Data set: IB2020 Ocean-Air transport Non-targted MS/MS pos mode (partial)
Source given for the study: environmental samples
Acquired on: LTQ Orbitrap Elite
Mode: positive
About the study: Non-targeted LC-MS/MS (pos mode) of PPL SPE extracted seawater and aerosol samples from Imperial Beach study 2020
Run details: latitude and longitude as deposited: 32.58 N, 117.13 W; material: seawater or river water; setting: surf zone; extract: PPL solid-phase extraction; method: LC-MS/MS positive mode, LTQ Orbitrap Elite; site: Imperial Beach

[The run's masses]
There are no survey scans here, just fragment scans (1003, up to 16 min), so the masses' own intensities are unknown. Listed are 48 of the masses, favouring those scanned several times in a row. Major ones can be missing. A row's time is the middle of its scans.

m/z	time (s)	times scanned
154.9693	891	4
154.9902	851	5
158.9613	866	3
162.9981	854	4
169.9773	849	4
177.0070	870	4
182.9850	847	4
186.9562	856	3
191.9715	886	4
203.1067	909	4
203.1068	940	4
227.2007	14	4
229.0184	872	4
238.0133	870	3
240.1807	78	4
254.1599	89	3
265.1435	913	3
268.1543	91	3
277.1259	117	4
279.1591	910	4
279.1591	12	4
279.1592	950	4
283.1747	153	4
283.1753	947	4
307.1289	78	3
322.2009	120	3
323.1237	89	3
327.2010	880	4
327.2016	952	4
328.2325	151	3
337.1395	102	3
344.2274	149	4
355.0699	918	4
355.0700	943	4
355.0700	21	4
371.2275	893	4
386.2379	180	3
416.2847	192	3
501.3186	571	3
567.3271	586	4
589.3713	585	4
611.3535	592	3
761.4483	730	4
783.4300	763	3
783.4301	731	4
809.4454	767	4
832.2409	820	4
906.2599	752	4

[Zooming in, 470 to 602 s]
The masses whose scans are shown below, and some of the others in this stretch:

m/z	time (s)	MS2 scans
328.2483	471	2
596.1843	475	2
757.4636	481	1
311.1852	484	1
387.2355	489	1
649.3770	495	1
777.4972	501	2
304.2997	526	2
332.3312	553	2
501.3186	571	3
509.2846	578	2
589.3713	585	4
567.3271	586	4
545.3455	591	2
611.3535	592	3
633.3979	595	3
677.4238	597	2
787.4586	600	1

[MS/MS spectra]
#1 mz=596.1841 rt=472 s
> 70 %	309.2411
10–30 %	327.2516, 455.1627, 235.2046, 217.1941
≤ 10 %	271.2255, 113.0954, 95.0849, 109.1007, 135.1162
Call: Mass differences fit C2H8NO4P to 455.1627. Low-mass fragments fit 95.0849 C7H11+.

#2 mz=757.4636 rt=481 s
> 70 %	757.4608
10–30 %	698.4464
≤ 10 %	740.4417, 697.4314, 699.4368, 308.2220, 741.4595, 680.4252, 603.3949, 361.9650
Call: Ion formula probably C42H65N2O10+. A better scan would help confirm this.
Peak assignments: 757.4608 = C42H65N2O10+ precursor; 698.4464 = C40H62N2O8+•; 697.4314 = C41H61O9+ (CH4N2O lost); 308.2220 = C18H30NO3+

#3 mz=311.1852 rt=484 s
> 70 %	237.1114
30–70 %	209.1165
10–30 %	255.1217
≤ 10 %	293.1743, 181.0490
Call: C17H27O5+; most likely C17H26O5 as [M+H]+. No structure assigned.
Peak assignments: 255.1217 = C13H19O5+ (C4H8 lost); 237.1114 = C13H17O4+ (C4H10O lost); 209.1165 = C12H17O3+ (C5H10O2 lost)

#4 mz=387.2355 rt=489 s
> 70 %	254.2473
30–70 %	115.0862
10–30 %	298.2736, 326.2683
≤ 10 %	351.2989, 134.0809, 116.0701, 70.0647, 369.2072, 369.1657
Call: Low-mass fragments fit 134.0809 C5H12NO3+, 116.0701 C5H10NO2+, 115.0862 C5H11N2O+, 70.0647 C4H8N+.

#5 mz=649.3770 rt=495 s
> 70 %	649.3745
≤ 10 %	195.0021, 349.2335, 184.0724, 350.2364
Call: Ion formula probably C30H58NaO13+. Another ion of the same compound would help confirm this.

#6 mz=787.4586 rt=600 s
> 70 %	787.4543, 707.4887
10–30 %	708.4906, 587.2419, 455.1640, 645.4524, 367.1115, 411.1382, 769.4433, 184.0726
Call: Mass differences fit H2O to 769.4433, HPO3 to 707.4887.

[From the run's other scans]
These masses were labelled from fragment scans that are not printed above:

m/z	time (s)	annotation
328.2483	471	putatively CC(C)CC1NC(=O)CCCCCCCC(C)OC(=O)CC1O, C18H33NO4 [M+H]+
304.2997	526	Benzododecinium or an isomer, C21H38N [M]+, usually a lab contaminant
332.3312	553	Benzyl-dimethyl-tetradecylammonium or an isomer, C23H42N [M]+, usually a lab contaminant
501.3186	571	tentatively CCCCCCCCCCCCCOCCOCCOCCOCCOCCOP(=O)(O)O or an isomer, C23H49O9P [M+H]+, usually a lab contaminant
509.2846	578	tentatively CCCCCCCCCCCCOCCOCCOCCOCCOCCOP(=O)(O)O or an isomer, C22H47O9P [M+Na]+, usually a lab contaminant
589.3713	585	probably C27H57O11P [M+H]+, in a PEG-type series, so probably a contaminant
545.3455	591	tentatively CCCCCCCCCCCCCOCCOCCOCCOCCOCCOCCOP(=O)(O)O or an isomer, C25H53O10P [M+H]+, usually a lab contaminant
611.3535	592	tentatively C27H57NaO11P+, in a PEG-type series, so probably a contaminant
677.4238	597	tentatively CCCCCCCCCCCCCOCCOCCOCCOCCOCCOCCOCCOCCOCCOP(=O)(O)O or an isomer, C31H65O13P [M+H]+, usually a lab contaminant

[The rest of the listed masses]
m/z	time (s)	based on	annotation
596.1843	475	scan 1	unknown
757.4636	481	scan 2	tentatively C42H65N2O10+
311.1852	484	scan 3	probably C17H26O5 [M+H]+
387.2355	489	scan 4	unknown
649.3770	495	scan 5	tentatively C30H58NaO13+
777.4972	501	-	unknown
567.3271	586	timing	probably [M+Na]+ of the molecule that gives 545.3455 (tentatively CCCCCCCCCCCCCOCCOCCOCCOCCOCCOCCOP(=O)(O)O or an isomer), usually a lab contaminant
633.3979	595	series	likely a PEG-type polymer or detergent, one of a series with steps of C2H4O
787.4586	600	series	likely a PEG-type polymer or detergent, one of a series with steps of C2H4O

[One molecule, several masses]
- At 591 s, 2 masses probably come from one molecule, tentatively CCCCCCCCCCCCCOCCOCCOCCOCCOCCOCCOP(=O)(O)O or an isomer (C25H53O10P), usually a lab contaminant: 545.3455 [M+H]+ and 567.3271 [M+Na]+.